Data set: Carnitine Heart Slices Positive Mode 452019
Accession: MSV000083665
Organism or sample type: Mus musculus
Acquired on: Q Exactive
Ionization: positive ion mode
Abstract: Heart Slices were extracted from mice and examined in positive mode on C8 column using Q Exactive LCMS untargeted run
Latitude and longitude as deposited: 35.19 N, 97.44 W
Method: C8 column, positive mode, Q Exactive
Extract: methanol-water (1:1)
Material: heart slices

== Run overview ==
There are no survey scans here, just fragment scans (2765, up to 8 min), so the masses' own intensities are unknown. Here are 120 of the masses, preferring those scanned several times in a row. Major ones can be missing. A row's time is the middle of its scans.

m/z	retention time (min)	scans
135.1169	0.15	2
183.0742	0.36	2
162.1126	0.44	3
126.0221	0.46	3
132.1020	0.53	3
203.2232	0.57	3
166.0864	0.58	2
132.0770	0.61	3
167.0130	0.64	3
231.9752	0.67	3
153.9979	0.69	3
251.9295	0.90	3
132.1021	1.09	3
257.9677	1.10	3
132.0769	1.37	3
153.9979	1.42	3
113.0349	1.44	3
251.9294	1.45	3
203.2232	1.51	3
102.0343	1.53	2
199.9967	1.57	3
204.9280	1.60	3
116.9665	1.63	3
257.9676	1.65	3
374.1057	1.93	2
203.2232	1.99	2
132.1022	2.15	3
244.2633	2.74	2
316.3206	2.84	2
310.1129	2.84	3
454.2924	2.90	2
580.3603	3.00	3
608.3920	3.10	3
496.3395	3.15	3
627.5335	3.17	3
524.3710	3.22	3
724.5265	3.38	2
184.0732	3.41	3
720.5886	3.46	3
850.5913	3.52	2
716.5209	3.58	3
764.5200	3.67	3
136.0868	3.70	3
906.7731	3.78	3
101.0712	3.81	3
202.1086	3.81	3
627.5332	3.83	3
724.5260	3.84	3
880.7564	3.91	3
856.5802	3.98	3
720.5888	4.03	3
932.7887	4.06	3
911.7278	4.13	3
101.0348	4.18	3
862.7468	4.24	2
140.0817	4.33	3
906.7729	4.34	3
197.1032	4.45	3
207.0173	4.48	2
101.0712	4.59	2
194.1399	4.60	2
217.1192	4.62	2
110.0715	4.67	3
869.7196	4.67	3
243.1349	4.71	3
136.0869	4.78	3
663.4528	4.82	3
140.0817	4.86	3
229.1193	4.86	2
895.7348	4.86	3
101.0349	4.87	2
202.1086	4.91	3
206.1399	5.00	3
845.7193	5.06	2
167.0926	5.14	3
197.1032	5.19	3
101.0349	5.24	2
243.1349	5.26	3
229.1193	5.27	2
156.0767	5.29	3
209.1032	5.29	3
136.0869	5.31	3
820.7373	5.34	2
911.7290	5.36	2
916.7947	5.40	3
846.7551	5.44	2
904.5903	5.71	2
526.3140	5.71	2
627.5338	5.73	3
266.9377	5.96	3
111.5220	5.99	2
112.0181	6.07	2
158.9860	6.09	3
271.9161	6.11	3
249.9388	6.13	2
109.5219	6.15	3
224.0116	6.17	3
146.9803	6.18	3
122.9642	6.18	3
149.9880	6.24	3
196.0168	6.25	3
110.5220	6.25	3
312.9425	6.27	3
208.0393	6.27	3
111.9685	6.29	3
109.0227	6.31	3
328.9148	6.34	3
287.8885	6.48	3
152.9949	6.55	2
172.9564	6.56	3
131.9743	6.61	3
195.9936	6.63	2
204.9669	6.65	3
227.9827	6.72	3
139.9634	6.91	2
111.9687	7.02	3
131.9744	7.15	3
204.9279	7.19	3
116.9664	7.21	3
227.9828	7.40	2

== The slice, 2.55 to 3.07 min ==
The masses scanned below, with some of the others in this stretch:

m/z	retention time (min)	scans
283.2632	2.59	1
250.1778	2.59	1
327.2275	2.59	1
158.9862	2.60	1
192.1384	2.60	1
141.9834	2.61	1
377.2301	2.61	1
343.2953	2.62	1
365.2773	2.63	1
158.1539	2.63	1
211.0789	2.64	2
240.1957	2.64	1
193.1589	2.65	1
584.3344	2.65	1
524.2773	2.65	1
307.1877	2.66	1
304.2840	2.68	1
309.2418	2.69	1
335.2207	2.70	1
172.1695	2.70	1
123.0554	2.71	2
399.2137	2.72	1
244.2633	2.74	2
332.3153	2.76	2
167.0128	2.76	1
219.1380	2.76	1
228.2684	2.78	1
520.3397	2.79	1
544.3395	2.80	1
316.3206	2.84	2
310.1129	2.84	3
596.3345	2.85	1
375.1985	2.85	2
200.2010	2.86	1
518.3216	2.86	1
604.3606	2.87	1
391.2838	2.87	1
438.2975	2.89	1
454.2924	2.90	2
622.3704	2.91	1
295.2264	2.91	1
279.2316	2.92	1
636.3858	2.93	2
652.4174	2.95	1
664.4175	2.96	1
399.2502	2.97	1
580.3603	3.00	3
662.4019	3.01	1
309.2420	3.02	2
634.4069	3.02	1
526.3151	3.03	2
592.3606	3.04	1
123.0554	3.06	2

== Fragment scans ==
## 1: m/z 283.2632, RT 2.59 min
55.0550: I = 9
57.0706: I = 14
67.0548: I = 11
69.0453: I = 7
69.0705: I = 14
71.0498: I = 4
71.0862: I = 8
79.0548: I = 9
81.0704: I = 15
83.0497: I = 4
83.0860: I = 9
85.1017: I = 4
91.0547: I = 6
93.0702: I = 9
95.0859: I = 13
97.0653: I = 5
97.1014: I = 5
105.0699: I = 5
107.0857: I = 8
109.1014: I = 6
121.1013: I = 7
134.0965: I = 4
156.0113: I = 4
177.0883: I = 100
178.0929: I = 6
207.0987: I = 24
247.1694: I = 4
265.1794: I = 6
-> Ion formula C18H35O2+; adduct and structure open. Much of the strong signal is not assigned to this ion.

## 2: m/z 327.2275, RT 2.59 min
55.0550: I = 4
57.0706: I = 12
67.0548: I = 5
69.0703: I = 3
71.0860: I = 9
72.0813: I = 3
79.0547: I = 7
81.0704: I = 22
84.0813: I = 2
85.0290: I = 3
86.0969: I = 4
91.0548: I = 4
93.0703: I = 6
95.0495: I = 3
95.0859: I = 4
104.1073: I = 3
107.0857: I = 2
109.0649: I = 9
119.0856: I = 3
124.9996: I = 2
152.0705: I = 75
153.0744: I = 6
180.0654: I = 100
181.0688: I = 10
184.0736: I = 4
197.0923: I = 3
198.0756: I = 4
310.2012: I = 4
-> C17H31N2O4+; most likely C17H27NO4 as [M+NH4]+. No structure assigned.
Fragment ions: 57.0706 C4H9+ | 67.0548 C5H7+ | 71.0860 C5H11+ | 79.0547 C6H7+ | 81.0704 C6H9+ | 93.0703 C7H9+ | 95.0859 C7H11+ | 109.0649 C7H9O+ | 152.0705 C8H10NO2+

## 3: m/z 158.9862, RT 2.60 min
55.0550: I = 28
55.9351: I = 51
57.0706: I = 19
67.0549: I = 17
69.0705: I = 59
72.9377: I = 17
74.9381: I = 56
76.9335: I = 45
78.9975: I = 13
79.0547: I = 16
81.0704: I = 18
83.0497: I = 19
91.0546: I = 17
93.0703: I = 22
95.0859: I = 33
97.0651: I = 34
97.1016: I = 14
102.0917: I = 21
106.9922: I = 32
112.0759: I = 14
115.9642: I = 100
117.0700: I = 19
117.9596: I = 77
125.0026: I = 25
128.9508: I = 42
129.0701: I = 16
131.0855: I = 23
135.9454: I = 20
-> Likely inorganic or metal-containing ion. A better scan would help confirm this.

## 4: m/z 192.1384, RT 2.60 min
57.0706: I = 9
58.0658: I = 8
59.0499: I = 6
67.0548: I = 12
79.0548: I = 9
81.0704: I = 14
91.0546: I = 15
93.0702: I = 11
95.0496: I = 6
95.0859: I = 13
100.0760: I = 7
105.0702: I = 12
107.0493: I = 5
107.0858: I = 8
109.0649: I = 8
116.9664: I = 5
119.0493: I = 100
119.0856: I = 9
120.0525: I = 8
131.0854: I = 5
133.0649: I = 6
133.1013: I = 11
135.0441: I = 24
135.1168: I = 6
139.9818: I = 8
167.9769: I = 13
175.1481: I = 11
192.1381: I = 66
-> Ion formula C12H18NO+; adduct and structure open.
Fragment ions: 57.0706 C4H9+ | 58.0658 C3H8N+ | 59.0499 C3H7O+ | 67.0548 C5H7+ | 79.0548 C6H7+ | 81.0704 C6H9+ | 91.0546 C7H7+ | 93.0702 C7H9+ (C5H9NO lost) | 95.0496 C6H7O+ (C6H11N lost) | 95.0859 C7H11+ (C5H7NO lost) | 100.0760 C5H10NO+ (C7H8 lost) | 105.0702 C8H9+ (C4H9NO lost) | 107.0493 C7H7O+ (C5H11N lost) | 107.0858 C8H11+ (C4H7NO lost) | 109.0649 C7H9O+ (C5H9N lost) | 119.0493 C8H7O+ (C4H11N lost) | 119.0856 C9H11+ (C3H7NO lost) | 131.0854 C10H11+ (C2H7NO lost) | 133.0649 C9H9O+ (C3H9N lost) | 133.1013 C10H13+ (C2H5NO lost) | 135.1168 C10H15+ (C2H3NO lost) | 192.1381 precursor

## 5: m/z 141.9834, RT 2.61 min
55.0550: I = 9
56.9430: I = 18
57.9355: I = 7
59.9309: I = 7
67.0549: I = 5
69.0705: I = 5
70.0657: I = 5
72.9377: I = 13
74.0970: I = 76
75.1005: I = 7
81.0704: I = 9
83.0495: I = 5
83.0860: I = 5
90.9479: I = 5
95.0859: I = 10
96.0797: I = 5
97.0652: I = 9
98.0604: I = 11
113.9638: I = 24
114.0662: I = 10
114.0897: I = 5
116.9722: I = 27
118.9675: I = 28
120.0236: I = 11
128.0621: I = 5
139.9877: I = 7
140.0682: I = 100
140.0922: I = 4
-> Likely inorganic or metal-containing ion. A better scan would help confirm this.

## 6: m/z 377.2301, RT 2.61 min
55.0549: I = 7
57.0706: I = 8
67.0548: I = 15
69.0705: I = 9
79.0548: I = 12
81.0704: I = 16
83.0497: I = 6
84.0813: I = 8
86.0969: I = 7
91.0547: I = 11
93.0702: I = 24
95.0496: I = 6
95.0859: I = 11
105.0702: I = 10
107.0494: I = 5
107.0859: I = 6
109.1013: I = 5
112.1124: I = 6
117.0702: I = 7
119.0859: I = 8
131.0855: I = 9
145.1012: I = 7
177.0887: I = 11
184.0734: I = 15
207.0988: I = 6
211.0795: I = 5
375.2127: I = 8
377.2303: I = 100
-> Low-mass fragments fit 145.1012 C11H13+, 131.0855 C10H11+, 119.0859 C9H11+, 117.0702 C9H9+, 112.1124 C7H14N+, 109.1013 C8H13+, 107.0859 C8H11+, 107.0494 C7H7O+, 105.0702 C8H9+, 95.0859 C7H11+, 95.0496 C6H7O+, 93.0702 C7H9+, 91.0547 C7H7+, 86.0969 C5H12N+, 84.0813 C5H10N+, 83.0497 C5H7O+, 81.0704 C6H9+, 79.0548 C6H7+, 69.0705 C5H9+, 67.0548 C5H7+, 57.0706 C4H9+, 55.0549 C4H7+. Possible markers: 91.0547 (benzyl or tropylium), 84.0813 (lysine or pipecolate immonium).

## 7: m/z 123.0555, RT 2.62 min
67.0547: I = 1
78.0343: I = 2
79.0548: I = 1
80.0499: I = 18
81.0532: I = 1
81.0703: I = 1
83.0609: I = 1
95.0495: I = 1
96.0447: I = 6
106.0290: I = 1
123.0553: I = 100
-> Tentatively Nicotinamide, NC(=O)c1cccnc1 (C6H6N2O, [M+H]+). Likely class: Pyridines and derivatives.
Fragment ions: 67.0547 C5H7+ (CN2O lost) | 78.0343 C5H4N+ (CH3NO lost) | 80.0499 C5H6N+ (HNCO lost) | 96.0447 C5H6NO+ (HCN lost) | 106.0290 C6H4NO+ (NH3 lost) | 123.0553 precursor
Chance of each structure for C6H6N2O [M+H]+: Nicotinamide, NC(=O)c1cccnc1 0.55 | other 0.45

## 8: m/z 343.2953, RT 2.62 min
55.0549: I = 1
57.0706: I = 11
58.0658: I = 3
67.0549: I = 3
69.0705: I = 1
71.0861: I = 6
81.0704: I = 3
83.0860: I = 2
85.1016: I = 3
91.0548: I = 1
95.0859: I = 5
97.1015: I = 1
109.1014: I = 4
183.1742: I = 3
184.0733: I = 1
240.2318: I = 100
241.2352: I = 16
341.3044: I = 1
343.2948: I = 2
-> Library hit: Lauramidopropyl betaine; C19H38N2O3; [M+H]+; CCCCCCCCCCCC(=O)NCCC[N+](C)(C)CC(=O)[O-]. The spectrum does not place double bonds or branches. (Organic acids and derivatives > Carboxylic acids and derivatives).
Fragment ions: 57.0706 C4H9+ | 58.0658 C3H8N+ | 67.0549 C5H7+ | 71.0861 C5H11+ | 81.0704 C6H9+ | 83.0860 C6H11+ | 85.1016 C6H13+ | 95.0859 C7H11+ | 109.1014 C8H13+ | 183.1742 C12H23O+ | 240.2318 C15H30NO+ | 343.2948 precursor

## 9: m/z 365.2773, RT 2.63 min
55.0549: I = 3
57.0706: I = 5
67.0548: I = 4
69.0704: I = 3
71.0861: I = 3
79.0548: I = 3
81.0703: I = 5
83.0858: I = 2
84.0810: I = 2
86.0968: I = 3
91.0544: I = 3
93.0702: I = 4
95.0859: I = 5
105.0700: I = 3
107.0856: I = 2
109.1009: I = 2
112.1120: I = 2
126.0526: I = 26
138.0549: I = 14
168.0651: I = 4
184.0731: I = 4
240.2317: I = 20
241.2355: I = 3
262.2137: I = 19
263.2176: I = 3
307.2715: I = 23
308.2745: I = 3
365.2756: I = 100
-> Elutes with scan 8, and together they fit one molecule, C19H38N2O3, as [M+H]+ there and [M+Na]+ here. From this scan alone: Low-mass fragments fit 112.1120 C7H14N+, 109.1009 C8H13+, 107.0856 C8H11+, 105.0700 C8H9+, 95.0859 C7H11+, 93.0702 C7H9+, 91.0544 C7H7+, 86.0968 C5H12N+, 84.0810 C5H10N+, 83.0858 C6H11+, 81.0703 C6H9+, 79.0548 C6H7+, 71.0861 C5H11+, 69.0704 C5H9+, 67.0548 C5H7+, 57.0706 C4H9+, 55.0549 C4H7+.

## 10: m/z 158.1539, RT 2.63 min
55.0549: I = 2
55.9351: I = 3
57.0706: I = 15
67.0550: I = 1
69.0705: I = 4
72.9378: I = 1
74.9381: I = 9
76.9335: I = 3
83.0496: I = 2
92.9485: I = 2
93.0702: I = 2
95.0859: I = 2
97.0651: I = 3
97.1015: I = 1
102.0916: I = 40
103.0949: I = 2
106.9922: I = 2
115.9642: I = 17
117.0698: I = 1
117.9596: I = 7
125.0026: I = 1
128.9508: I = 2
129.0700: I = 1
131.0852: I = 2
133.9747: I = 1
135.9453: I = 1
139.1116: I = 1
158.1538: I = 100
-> C9H20NO+; most likely C9H19NO as [M+H]+. No structure assigned.
Fragment ions: 55.0549 C4H7+ | 57.0706 C4H9+ | 69.0705 C5H9+ (C4H11NO lost) | 83.0496 C5H7O+ | 95.0859 C7H11+ | 102.0916 C5H12NO+ (C4H8 lost) | 158.1538 precursor

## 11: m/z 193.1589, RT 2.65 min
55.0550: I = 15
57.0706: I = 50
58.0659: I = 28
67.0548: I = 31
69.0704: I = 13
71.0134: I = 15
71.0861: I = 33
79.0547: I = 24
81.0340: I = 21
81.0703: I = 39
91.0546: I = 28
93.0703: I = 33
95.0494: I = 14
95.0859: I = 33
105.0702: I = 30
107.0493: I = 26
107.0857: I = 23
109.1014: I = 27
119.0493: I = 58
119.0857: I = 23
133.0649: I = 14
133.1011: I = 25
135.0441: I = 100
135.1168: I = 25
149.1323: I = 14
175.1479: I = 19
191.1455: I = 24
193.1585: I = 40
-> Ion formula C13H21O+; adduct and structure open.
Fragment ions: 55.0550 C4H7+ | 57.0706 C4H9+ | 67.0548 C5H7+ | 69.0704 C5H9+ | 71.0861 C5H11+ | 79.0547 C6H7+ | 81.0340 C5H5O+ | 81.0703 C6H9+ | 91.0546 C7H7+ | 93.0703 C7H9+ | 95.0494 C6H7O+ (C7H14 lost) | 95.0859 C7H11+ (C6H10O lost) | 105.0702 C8H9+ (C5H12O lost) | 107.0493 C7H7O+ (C6H14 lost) | 107.0857 C8H11+ (C5H10O lost) | 109.1014 C8H13+ (C5H8O lost) | 119.0857 C9H11+ (C4H10O lost) | 133.1011 C10H13+ (C3H8O lost) | 135.1168 C10H15+ (C3H6O lost) | 149.1323 C11H17+ (C2H4O lost) | 175.1479 C13H19+ (H2O lost) | 193.1585 precursor

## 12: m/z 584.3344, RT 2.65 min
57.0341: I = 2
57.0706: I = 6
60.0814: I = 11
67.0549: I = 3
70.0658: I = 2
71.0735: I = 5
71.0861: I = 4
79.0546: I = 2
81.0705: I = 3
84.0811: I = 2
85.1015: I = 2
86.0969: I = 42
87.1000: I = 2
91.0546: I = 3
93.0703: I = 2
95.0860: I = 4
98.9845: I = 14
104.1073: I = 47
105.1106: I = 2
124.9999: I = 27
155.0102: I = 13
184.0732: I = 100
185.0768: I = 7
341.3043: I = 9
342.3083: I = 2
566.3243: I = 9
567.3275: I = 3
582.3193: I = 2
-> Tentatively the lipid LPC 22:6;O (C30H50NO8P, [M+H]+).
Fragment ions: 57.0706 C4H9+ | 60.0814 C3H10N+ | 86.0969 C5H12N+ | 98.9845 H4O4P+ | 104.1073 C5H14NO+ | 124.9999 C2H6O4P+ | 155.0102 C3H8O5P+ | 184.0732 C5H15NO4P+ | 341.3043 C21H41O3+ | 566.3243 C30H49NO7P+ (H2O lost)

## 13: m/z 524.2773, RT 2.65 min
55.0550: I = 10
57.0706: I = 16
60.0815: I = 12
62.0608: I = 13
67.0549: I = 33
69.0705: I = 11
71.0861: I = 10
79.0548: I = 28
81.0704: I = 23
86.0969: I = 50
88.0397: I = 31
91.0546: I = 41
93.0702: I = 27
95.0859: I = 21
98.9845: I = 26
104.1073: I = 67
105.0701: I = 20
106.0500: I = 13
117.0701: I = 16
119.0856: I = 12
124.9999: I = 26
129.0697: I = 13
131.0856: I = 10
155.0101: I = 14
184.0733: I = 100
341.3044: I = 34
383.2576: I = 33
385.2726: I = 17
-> Ranked ion formulas (unconfirmed): C27H43NO7P+ 0.71. If right, neutral C27H42NO7P, [M+H]+. If C27H43NO7P+: fragments: 184.0733 C5H15NO4P+, 155.0101 C3H8O5P+, 131.0856 C10H11+, 129.0697 C10H9+, 124.9999 C2H6O4P+, 119.0856 C9H11+, 117.0701 C9H9+, 106.0500 C3H8NO3+, 105.0701 C8H9+, 104.1073 C5H14NO+, 98.9845 H4O4P+, 95.0859 C7H11+, 93.0702 C7H9+, 91.0546 C7H7+, 88.0397 C3H6NO2+, 86.0969 C5H12N+, 81.0704 C6H9+, 79.0548 C6H7+, 71.0861 C5H11+, 69.0705 C5H9+, 67.0549 C5H7+, 62.0608 C2H8NO+, 60.0815 C3H10N+, 57.0706 C4H9+, 55.0550 C4H7+.

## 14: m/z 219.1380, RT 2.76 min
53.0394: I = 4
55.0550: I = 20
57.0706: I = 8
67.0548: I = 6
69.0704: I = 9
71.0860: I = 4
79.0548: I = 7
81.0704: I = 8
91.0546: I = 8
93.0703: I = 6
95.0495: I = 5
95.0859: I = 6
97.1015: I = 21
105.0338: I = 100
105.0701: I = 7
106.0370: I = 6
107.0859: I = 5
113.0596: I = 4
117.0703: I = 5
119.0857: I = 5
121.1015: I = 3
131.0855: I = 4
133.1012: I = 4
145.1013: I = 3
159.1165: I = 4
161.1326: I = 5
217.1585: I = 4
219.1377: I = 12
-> Ion formula C14H19O2+; adduct and structure open. Likely class: Benzene and substituted derivatives.
Fragment ions: 55.0550 C4H7+ | 57.0706 C4H9+ | 67.0548 C5H7+ | 69.0704 C5H9+ | 71.0860 C5H11+ | 79.0548 C6H7+ | 81.0704 C6H9+ | 91.0546 C7H7+ | 93.0703 C7H9+ | 95.0495 C6H7O+ | 95.0859 C7H11+ | 97.1015 C7H13+ | 105.0338 C7H5O+ | 105.0701 C8H9+ | 107.0859 C8H11+ | 117.0703 C9H9+ | 119.0857 C9H11+ | 131.0855 C10H11+ (C4H8O2 lost) | 159.1165 C12H15+ (C2H4O2 lost) | 161.1326 C12H17+ (C2H2O2 lost) | 219.1377 precursor

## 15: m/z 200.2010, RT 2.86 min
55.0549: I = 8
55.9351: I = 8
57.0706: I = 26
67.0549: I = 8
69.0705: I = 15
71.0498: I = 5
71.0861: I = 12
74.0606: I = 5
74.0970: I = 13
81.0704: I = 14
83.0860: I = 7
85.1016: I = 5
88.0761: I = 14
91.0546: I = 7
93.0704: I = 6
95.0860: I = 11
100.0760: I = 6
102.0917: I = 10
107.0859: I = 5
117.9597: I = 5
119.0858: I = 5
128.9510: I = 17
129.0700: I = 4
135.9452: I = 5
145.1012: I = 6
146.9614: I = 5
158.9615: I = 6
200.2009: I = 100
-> Ion formula C12H26NO+; adduct and structure open.
Fragment ions: 55.0549 C4H7+ | 57.0706 C4H9+ | 67.0549 C5H7+ | 69.0705 C5H9+ | 71.0498 C4H7O+ | 71.0861 C5H11+ | 74.0606 C3H8NO+ | 74.0970 C4H12N+ | 81.0704 C6H9+ | 83.0860 C6H11+ | 85.1016 C6H13+ | 88.0761 C4H10NO+ | 93.0704 C7H9+ | 95.0860 C7H11+ | 100.0760 C5H10NO+ | 102.0917 C5H12NO+ (C7H14 lost) | 107.0859 C8H11+ | 200.2009 precursor
Chance of each structure for C12H25NO [M+H]+: Dodecanamide, CCCCCCCCCCCC(N)=O 0.19 | other 0.81

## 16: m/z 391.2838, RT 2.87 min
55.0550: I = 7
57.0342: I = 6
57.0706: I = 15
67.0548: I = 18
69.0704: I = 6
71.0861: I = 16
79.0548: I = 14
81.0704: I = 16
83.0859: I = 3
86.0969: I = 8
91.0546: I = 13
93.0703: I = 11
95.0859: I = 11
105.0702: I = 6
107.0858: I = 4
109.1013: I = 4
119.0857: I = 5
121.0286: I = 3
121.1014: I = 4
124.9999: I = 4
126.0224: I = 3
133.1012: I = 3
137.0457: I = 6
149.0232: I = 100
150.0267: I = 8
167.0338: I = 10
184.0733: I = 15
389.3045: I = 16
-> C24H39O4+; most likely C24H38O4 as [M+H]+. No structure assigned.
Fragment ions: 55.0550 C4H7+ | 57.0342 C3H5O+ | 57.0706 C4H9+ | 67.0548 C5H7+ | 69.0704 C5H9+ | 71.0861 C5H11+ | 79.0548 C6H7+ | 81.0704 C6H9+ | 91.0546 C7H7+ | 93.0703 C7H9+ | 95.0859 C7H11+ | 105.0702 C8H9+ | 107.0858 C8H11+ | 109.1013 C8H13+ | 119.0857 C9H11+ | 149.0232 C8H5O3+ | 167.0338 C8H7O4+
Chance of each structure: Dioctyl Phthalate, CCCCCCCCOC(=O)c1ccccc1C(=O)OCCCCCCCC as [M+H]+ 0.10 | bis(ethylhexyl)phthalate, CCCCCC(CC)OC(=O)c1ccccc1C(=O)OC(CC)CCCCC as [M+H]+ 0.04 | Butaprost, CCCC1(C(O)CC=CC2C(O)CC(=O)C2CCCCCCC(=O)OC)CCC1 as [M+H-H2O]+ 0.04 | other 0.82

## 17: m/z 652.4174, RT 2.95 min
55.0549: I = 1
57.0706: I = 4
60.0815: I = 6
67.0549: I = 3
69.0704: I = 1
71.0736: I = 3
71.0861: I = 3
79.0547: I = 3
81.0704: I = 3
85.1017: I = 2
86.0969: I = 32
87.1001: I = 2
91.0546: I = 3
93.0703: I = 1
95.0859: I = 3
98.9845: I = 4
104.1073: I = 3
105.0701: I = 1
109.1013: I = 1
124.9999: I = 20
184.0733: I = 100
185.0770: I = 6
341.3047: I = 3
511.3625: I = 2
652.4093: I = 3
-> Ion formula C32H63NO10P+; adduct and structure open. Likely class: Glycerophospholipids.
Fragment ions: 57.0706 C4H9+ | 60.0815 C3H10N+ | 86.0969 C5H12N+ | 124.9999 C2H6O4P+ | 184.0733 C5H15NO4P+

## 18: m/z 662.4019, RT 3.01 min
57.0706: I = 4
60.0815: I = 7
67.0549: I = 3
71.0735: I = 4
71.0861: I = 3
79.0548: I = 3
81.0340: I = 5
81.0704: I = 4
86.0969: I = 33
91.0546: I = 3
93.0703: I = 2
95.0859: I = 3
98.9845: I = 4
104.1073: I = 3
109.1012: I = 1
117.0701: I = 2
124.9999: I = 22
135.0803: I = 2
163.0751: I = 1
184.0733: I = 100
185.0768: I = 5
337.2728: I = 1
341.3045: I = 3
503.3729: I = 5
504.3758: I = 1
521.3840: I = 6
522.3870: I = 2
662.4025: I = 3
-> Ion formula C33H61NO10P+; adduct and structure open. Likely class: Glycerophospholipids.
Fragment ions: 60.0815 C3H10N+ | 81.0340 C5H5O+ | 86.0969 C5H12N+ | 124.9999 C2H6O4P+ | 184.0733 C5H15NO4P+ | 503.3729 C31H51O5+ | 521.3840 C31H53O6+ | 662.4025 precursor

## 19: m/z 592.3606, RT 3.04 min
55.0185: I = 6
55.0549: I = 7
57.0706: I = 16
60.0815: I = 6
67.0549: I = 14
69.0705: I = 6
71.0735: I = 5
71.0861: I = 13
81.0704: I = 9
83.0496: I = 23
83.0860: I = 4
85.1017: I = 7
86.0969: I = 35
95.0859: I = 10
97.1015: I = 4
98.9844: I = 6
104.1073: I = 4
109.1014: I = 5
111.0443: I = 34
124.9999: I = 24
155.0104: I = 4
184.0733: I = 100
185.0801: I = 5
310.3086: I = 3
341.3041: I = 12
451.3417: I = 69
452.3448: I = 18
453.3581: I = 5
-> Ion formula C29H55NO9P+; adduct and structure open. Likely class: Glycerophospholipids.
Fragment ions: 55.0185 C3H3O+ | 55.0549 C4H7+ | 57.0706 C4H9+ | 60.0815 C3H10N+ | 67.0549 C5H7+ | 69.0705 C5H9+ | 71.0861 C5H11+ | 81.0704 C6H9+ | 83.0496 C5H7O+ | 83.0860 C6H11+ | 85.1017 C6H13+ | 86.0969 C5H12N+ | 95.0859 C7H11+ | 98.9844 H4O4P+ | 104.1073 C5H14NO+ | 109.1014 C8H13+ | 111.0443 C6H7O2+ | 124.9999 C2H6O4P+ | 184.0733 C5H15NO4P+ | 451.3417 C27H47O5+ | 453.3581 C27H49O5+

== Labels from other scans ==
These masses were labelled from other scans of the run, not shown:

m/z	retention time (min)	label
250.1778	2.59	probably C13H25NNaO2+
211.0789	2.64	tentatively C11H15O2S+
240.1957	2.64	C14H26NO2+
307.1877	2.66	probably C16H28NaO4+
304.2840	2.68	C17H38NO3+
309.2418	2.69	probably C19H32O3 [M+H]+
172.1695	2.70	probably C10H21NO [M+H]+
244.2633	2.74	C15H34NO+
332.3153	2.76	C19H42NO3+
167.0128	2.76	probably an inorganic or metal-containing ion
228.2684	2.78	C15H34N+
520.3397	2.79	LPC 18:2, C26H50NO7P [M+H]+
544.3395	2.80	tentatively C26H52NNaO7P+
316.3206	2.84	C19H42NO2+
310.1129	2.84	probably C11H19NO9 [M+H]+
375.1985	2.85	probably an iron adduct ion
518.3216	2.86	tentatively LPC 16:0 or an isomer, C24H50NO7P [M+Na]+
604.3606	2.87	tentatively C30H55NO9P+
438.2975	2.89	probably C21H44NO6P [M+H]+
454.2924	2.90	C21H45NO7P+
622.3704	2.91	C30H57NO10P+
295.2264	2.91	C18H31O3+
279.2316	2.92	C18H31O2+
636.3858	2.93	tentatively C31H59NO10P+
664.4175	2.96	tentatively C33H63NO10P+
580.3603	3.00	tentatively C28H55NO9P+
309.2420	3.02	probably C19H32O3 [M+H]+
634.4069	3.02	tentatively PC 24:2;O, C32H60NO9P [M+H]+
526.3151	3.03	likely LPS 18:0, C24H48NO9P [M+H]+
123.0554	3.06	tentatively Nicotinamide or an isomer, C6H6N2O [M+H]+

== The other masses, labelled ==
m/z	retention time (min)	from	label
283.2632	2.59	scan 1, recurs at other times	probably C18H35O2+ (the spectrum may be mixed) (perhaps background, or a peak's tail)
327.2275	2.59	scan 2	probably C17H27NO4 [M+NH4]+
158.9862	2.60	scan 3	probably an inorganic or metal-containing ion
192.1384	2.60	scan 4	C12H18NO+
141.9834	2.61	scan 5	probably an inorganic or metal-containing ion
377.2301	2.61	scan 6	unknown
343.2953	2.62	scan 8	putatively Lauramidopropyl betaine or an isomer, C19H38N2O3 [M+H]+, usually a lab contaminant
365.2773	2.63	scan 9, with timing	probably [M+Na]+ of the molecule that gives 343.2953 (putatively Lauramidopropyl betaine or an isomer), usually a lab contaminant
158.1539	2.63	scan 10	probably C9H19NO [M+H]+
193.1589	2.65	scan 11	C13H21O+
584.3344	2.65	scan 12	tentatively LPC 22:6;O, C30H50NO8P [M+H]+
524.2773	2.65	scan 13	unknown
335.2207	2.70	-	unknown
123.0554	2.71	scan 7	tentatively Nicotinamide, C6H6N2O [M+H]+
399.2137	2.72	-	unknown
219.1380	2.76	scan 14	C14H19O2+
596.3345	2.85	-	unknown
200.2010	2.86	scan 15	C12H26NO+
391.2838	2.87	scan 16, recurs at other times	probably C24H38O4 [M+H]+ (perhaps background, or a peak's tail)
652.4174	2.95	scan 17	C32H63NO10P+
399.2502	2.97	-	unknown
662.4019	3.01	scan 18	C33H61NO10P+
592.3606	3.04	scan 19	C29H55NO9P+

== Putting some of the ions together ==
- At 2.62 min, 2 masses probably come from one molecule, putatively Lauramidopropyl betaine or an isomer (C19H38N2O3), usually a lab contaminant: 343.2953 [M+H]+ and 365.2773 [M+Na]+.